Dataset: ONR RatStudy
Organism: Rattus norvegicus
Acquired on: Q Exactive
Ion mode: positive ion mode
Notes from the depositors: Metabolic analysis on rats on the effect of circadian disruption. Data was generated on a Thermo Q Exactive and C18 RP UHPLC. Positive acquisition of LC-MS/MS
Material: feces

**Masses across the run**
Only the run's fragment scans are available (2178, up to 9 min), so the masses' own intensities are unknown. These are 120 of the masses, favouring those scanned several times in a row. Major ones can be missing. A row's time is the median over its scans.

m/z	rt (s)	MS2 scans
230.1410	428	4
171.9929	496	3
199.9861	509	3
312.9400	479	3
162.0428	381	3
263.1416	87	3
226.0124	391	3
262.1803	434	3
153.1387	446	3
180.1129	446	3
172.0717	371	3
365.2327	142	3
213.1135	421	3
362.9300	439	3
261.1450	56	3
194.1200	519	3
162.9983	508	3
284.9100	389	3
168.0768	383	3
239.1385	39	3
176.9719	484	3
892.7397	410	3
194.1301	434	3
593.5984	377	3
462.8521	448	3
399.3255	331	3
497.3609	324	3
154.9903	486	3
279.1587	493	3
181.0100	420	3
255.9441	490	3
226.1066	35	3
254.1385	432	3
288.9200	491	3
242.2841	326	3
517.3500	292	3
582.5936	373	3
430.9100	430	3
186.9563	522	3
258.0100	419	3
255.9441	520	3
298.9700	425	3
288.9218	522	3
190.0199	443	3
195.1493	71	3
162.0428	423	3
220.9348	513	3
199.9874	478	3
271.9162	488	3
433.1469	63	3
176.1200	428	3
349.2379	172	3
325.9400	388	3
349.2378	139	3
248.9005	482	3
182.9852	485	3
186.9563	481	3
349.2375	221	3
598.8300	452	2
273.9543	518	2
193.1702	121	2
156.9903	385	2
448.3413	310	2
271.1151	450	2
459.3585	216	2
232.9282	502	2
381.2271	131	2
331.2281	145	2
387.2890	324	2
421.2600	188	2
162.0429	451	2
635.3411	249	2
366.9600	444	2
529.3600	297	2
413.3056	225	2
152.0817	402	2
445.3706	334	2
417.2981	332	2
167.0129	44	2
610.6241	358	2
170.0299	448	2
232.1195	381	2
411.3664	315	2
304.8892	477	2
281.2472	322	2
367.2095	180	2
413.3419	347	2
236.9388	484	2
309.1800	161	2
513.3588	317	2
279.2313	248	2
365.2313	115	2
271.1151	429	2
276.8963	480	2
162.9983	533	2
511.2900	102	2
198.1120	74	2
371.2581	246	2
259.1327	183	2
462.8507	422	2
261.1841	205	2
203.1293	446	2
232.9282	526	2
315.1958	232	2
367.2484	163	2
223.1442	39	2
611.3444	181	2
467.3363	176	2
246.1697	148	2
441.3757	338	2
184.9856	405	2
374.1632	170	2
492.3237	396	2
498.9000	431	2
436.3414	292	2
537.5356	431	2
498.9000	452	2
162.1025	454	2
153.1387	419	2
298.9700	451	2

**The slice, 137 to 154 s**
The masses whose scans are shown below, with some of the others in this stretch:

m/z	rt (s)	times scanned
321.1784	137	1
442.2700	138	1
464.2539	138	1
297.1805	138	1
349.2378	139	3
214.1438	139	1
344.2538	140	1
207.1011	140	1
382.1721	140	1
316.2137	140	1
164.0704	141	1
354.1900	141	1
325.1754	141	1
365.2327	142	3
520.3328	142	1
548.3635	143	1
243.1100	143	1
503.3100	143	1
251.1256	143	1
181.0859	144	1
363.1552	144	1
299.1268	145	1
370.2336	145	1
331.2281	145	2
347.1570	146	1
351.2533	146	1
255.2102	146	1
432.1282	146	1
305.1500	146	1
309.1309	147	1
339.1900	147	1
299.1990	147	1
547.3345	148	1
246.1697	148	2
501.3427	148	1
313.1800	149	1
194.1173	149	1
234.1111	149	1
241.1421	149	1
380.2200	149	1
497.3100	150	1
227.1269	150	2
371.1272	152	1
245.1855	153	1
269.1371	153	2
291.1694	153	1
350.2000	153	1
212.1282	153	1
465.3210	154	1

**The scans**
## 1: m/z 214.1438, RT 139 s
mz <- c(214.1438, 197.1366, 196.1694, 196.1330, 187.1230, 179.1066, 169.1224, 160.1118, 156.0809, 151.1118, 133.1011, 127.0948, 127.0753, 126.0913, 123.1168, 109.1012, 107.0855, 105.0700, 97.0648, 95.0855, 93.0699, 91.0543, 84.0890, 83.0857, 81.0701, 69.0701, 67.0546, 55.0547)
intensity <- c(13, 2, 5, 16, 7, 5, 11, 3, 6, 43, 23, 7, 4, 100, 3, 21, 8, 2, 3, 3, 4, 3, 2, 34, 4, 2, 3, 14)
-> Ion formula C11H20NO3+; adduct and structure open.

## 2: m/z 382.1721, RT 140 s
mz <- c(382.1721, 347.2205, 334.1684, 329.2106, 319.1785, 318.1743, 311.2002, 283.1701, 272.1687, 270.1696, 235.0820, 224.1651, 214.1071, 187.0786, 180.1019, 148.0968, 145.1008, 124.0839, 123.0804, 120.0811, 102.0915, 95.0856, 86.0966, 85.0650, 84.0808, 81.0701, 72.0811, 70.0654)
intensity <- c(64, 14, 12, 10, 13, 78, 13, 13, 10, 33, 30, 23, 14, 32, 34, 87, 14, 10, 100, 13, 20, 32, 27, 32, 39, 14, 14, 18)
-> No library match. Formula: undetermined. Precursor loses CH4S to 334.1684. Fragments with one fitting formula: 148.0968 C6H14NO3+, 95.0856 C7H11+, 86.0966 C5H12N+, 84.0808 C5H10N+, 70.0654 C4H8N+. Possible markers: 86.0966 (leucine or isoleucine immonium), 84.0808 (lysine or pipecolate immonium), 70.0654 (proline immonium).

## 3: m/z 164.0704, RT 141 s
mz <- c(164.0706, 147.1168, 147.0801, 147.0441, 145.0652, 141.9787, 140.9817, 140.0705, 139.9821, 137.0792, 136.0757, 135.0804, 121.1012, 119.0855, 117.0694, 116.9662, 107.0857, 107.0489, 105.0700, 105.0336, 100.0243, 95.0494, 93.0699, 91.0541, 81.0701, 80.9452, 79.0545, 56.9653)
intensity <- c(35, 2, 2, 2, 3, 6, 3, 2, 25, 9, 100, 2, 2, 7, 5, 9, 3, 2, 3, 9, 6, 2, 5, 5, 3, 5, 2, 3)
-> Ion formula C9H10NO2+; adduct and structure open.
Ranked candidates for C9H11NO3 [M+H-H2O]+: Tyrosine, NC(Cc1ccc(O)cc1)C(=O)O: 0.15 | other: 0.85

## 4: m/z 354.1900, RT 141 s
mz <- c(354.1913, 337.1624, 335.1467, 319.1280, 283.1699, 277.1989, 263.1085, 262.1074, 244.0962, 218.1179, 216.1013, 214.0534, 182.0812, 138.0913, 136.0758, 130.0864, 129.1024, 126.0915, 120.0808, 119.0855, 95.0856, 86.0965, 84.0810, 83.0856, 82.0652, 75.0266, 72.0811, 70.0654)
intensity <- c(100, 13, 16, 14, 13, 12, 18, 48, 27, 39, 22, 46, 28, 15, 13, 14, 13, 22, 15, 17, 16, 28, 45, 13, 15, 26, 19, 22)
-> Best ion formula, uncertain: C16H29NNaO6+. This spectrum alone may not be enough to confirm it.

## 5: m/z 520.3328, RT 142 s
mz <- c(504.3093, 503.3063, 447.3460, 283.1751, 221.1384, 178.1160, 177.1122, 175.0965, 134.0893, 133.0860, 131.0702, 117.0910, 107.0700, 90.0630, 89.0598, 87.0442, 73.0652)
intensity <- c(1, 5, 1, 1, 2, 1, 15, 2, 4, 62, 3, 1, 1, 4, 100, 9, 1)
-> [M+NH4]+, C22H46O12, C(COCCOCCOCCOCCOCCOCCOCCOCCO)OCCOCCO, undecaethylene glycol [level 2]

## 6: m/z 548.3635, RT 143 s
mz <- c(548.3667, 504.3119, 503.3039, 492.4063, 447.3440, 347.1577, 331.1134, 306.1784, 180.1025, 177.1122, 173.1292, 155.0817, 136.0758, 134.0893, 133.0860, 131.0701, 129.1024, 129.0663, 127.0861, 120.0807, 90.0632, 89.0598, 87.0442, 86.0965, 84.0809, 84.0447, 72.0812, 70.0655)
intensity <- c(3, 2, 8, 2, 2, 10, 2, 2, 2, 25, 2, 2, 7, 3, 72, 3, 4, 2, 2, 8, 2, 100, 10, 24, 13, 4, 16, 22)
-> Best ion formula, uncertain: C24H54NO12+.

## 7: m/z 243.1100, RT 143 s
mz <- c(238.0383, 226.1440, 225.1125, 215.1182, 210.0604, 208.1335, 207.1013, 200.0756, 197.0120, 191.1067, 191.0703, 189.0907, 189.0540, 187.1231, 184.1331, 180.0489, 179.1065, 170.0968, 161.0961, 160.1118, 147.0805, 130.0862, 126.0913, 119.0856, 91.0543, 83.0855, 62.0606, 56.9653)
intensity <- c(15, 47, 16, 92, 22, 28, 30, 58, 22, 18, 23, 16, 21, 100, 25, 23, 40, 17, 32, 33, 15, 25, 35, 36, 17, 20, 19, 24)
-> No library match. Formula: undetermined. Fragments with one fitting formula: 160.1118 C11H14N+, 119.0856 C9H11+, 91.0543 C7H7+, 83.0855 C6H11+, 62.0606 C2H8NO+. Possible markers: 91.0543 (benzyl or tropylium).

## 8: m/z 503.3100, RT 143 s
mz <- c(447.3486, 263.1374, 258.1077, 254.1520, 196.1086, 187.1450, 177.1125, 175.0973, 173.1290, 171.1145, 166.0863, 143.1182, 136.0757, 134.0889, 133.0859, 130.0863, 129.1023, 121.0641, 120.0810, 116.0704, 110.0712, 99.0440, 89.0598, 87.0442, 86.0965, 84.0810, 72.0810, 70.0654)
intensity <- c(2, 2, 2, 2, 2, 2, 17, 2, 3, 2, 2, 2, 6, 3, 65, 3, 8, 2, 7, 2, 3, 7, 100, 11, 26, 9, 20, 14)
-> Comes out with scan 5, and the two masses fit one molecule, C22H46O12, as [M+NH4]+ there and [M+H]+ here. Going by this scan only: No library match. Formula candidates: C28H43N2O6+, score 0.15. Fragments with one fitting formula: 89.0598 C4H9O2+, 87.0442 C4H7O2+, 86.0965 C5H12N+, 72.0810 C4H10N+, 70.0654 C4H8N+. Possible markers: 89.0598 (polyethylene glycol unit), 86.0965 (leucine or isoleucine immonium).

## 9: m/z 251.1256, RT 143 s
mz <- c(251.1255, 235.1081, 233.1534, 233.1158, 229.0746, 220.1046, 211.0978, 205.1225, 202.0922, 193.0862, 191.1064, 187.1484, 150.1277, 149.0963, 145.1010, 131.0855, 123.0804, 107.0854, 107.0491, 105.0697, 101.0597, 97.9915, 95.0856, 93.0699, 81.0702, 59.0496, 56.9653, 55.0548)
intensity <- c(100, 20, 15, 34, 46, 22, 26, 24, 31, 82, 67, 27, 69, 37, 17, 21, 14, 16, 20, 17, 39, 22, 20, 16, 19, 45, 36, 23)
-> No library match. Formula: undetermined. Precursor loses H2O to 233.1158. Fragments with one fitting formula: 95.0856 C7H11+, 93.0699 C7H9+, 81.0702 C6H9+, 59.0496 C3H7O+, 55.0548 C4H7+.

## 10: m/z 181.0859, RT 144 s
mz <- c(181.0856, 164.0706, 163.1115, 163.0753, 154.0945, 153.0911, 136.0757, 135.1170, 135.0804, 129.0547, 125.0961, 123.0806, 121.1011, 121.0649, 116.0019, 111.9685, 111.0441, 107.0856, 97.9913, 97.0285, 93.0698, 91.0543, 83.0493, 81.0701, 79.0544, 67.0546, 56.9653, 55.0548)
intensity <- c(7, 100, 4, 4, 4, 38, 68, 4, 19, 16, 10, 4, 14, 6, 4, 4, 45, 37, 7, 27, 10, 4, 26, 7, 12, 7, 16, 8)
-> Best ion formula, uncertain: C10H13O3+.

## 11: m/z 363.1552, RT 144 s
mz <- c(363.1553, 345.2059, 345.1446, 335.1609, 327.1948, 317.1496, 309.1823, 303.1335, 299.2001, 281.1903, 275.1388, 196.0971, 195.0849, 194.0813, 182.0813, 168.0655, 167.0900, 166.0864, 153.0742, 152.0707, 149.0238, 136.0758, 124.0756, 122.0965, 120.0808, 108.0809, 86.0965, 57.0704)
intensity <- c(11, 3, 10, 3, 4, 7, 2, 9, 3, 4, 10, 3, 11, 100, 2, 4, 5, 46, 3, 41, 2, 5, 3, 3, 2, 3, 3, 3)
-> C18H23N2O6+; most likely C18H22N2O6 as [M+H]+. No structure assigned.

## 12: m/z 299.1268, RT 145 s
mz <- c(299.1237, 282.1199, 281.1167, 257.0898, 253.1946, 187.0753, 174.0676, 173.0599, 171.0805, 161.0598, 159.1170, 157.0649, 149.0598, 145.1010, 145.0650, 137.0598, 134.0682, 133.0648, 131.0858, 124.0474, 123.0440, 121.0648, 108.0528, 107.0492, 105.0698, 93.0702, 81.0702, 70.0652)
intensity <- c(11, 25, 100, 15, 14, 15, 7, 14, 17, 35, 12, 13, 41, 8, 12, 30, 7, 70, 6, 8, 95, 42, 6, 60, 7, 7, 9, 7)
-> C18H19O4+; most likely C18H18O4 as [M+H]+. No structure assigned.
Ranked candidates for C18H18O4 [M+H]+: Enterolactone, O=C1OCC(Cc2cccc(O)c2)C1Cc1cccc(O)c1: 0.40 | other: 0.60

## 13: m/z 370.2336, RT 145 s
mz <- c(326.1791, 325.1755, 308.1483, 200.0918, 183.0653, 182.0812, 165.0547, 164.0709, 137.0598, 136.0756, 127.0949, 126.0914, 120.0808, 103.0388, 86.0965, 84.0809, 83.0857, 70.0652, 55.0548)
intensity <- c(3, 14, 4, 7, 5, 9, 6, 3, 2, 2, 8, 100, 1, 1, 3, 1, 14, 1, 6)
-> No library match. Formula candidates: C18H32N3O5+, score 0.59. Top candidate: [M+H]+ of C18H31N3O5. Precursor loses C2H7N to 325.1755. Fragments with one fitting formula: 83.0857 C6H11+, 55.0548 C4H7+.

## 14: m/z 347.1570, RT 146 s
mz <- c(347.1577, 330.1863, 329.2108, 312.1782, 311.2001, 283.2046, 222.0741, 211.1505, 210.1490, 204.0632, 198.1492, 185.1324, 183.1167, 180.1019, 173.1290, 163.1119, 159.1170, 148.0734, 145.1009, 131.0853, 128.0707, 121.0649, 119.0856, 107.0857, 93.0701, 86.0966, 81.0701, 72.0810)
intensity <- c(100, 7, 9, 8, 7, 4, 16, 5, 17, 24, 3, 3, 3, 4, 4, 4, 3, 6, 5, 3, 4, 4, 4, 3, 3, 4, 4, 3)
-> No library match. Formula candidates: C19H21F2N2O2+, score 0.74. Top candidate: [M+H]+ of C19H20F2N2O2. Fragments with one fitting formula: 145.1009 C11H13+, 119.0856 C9H11+, 93.0701 C7H9+, 86.0966 C5H12N+, 81.0701 C6H9+. Possible markers: 86.0966 (leucine or isoleucine immonium).

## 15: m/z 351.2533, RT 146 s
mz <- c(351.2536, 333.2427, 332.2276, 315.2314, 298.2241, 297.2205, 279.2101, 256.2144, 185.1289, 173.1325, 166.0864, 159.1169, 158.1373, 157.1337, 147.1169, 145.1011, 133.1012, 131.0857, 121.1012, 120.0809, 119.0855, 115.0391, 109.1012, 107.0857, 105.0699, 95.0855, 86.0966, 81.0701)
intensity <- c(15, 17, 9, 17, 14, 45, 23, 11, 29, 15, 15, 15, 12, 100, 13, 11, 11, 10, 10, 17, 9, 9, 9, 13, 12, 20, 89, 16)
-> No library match. Formula: undetermined. Precursor loses H2O to 333.2427, 2 H2O to 315.2314, 3 H2O to 297.2205. Fragments with one fitting formula: 173.1325 C13H17+, 120.0809 C8H10N+, 95.0855 C7H11+, 86.0966 C5H12N+, 81.0701 C6H9+. Possible markers: 120.0809 (phenylalanine immonium), 86.0966 (leucine or isoleucine immonium).

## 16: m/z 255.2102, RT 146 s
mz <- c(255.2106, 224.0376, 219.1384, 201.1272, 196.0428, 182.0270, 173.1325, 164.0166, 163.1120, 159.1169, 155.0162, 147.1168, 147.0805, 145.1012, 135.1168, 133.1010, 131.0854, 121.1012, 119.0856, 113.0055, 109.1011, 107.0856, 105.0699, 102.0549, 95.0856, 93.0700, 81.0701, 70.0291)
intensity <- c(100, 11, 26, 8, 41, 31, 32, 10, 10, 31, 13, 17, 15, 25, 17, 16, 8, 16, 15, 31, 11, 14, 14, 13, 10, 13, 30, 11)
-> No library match. Formula: undetermined. Fragments with one fitting formula: 173.1325 C13H17+, 159.1169 C12H15+, 145.1012 C11H13+, 135.1168 C10H15+, 81.0701 C6H9+.

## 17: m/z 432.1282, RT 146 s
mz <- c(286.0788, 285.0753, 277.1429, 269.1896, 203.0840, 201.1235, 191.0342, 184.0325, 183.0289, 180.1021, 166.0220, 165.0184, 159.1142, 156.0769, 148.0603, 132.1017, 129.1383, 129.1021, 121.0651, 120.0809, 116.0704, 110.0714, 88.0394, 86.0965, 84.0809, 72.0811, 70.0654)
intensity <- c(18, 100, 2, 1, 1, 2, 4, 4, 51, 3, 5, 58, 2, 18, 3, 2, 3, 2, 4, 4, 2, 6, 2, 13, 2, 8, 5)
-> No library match. Formula: undetermined. Fragments with one fitting formula: 86.0965 C5H12N+, 72.0811 C4H10N+, 70.0654 C4H8N+.

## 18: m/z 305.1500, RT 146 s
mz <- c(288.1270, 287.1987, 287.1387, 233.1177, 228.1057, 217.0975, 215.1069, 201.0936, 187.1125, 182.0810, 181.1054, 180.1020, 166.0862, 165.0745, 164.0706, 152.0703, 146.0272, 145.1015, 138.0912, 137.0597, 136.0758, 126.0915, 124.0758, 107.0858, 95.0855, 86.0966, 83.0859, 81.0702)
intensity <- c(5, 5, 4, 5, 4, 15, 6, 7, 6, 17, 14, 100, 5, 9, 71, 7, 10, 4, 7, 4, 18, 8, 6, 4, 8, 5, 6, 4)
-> Ion formula C16H21N2O4+; adduct and structure open. This scan alone may not settle the call.

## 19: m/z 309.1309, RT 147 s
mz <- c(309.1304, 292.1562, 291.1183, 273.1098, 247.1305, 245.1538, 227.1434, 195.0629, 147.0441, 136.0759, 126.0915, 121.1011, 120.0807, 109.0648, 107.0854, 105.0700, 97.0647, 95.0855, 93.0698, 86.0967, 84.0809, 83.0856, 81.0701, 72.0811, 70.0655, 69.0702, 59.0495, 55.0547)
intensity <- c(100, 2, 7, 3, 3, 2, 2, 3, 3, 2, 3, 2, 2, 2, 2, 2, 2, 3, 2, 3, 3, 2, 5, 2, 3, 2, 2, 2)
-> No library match. Formula candidates: C11H21N2O8+, score 0.10. Precursor loses 2 H2O to 273.1098. Fragments with one fitting formula: 95.0855 C7H11+, 86.0967 C5H12N+, 84.0809 C5H10N+, 81.0701 C6H9+, 70.0655 C4H8N+. Possible markers: 86.0967 (leucine or isoleucine immonium), 84.0809 (lysine or pipecolate immonium), 70.0655 (proline immonium).

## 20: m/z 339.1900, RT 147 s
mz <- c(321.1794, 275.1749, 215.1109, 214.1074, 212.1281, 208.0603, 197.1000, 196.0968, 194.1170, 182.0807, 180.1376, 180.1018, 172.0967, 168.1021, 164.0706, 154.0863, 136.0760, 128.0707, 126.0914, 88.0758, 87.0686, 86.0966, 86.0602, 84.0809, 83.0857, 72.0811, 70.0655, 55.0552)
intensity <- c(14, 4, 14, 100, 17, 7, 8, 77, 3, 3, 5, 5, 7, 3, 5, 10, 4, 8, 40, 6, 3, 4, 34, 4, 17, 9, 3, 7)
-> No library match. Formula candidates: C17H27N2O5+, score 0.78. Top candidate: [M+H]+ of C17H26N2O5. Precursor loses H2O to 321.1794. Fragments with one fitting formula: 88.0758 C4H10NO+, 86.0602 C4H8NO+, 83.0857 C6H11+, 72.0811 C4H10N+, 55.0552 C4H7+.

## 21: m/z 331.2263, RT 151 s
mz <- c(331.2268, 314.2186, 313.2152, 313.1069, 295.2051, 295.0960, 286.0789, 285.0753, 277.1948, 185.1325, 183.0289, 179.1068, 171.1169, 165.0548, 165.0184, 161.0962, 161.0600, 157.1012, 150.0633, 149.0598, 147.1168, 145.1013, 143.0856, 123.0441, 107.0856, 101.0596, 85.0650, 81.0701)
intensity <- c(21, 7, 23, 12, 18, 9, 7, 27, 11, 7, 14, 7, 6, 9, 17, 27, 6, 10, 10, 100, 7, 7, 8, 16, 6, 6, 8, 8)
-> Ion formula C21H31O3+; adduct and structure open.

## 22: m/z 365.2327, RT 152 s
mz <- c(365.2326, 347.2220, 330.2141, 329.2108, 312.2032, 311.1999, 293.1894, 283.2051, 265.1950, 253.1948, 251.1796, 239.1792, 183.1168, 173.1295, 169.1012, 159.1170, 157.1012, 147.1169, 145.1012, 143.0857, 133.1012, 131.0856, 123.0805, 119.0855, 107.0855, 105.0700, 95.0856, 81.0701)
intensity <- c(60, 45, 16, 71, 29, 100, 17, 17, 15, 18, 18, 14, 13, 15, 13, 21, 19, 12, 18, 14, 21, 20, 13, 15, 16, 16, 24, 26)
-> Ion formula C21H33O5+; adduct and structure open.

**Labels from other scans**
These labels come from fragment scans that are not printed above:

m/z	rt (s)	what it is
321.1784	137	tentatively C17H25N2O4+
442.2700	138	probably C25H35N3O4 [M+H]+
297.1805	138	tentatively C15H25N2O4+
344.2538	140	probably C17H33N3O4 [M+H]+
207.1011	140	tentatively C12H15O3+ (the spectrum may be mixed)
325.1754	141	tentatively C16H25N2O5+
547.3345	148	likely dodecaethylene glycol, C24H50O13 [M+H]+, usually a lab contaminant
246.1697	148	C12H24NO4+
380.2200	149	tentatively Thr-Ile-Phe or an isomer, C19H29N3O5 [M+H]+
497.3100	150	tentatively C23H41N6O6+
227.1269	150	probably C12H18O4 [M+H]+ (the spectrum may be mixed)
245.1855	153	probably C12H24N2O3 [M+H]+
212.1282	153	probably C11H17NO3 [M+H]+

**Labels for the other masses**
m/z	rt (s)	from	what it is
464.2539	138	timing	probably [M+Na]+ of the molecule that gives 442.2700 (C25H35N3O4)
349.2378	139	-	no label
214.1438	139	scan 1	C11H20NO3+
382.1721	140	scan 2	no label
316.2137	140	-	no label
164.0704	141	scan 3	C9H10NO2+
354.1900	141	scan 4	tentatively C16H29NNaO6+
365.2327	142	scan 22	C21H33O5+
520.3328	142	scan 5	putatively undecaethylene glycol, C22H46O12 [M+NH4]+, usually a lab contaminant
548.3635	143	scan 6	tentatively C24H54NO12+, in a PEG-type series, so probably a contaminant
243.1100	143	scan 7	no label
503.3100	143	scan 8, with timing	probably [M+H]+ of the molecule that gives 520.3328 (putatively undecaethylene glycol), usually a lab contaminant
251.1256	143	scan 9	no label
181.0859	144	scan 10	tentatively C10H13O3+
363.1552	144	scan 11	probably C18H22N2O6 [M+H]+
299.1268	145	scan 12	probably C18H18O4 [M+H]+
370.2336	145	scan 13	no label
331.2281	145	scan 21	C21H31O3+
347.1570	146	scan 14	no label
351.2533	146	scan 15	no label
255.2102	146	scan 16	no label
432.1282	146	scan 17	no label
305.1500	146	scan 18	probably C16H21N2O4+
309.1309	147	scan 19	no label
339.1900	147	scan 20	no label
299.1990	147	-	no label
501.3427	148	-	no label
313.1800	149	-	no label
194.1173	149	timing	probably [M+H-H2O]+ of the molecule that gives 212.1282 (C11H17NO3)
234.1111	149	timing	probably [M+Na]+ of the molecule that gives 212.1282 (C11H17NO3)
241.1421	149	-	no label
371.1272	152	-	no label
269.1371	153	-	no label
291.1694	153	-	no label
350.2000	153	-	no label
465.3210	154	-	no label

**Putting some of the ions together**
- At 138 s, 2 masses probably come from one molecule, C25H35N3O4: 442.2700 [M+H]+ and 464.2539 [M+Na]+.
- At 142 s, 2 masses probably come from one molecule, putatively undecaethylene glycol (C22H46O12), usually a lab contaminant: 520.3328 [M+NH4]+ and 503.3100 [M+H]+.
- At 153 s, 3 masses probably come from one molecule, C11H17NO3: 212.1282 [M+H]+, 234.1111 [M+Na]+ and 194.1173 [M+H-H2O]+.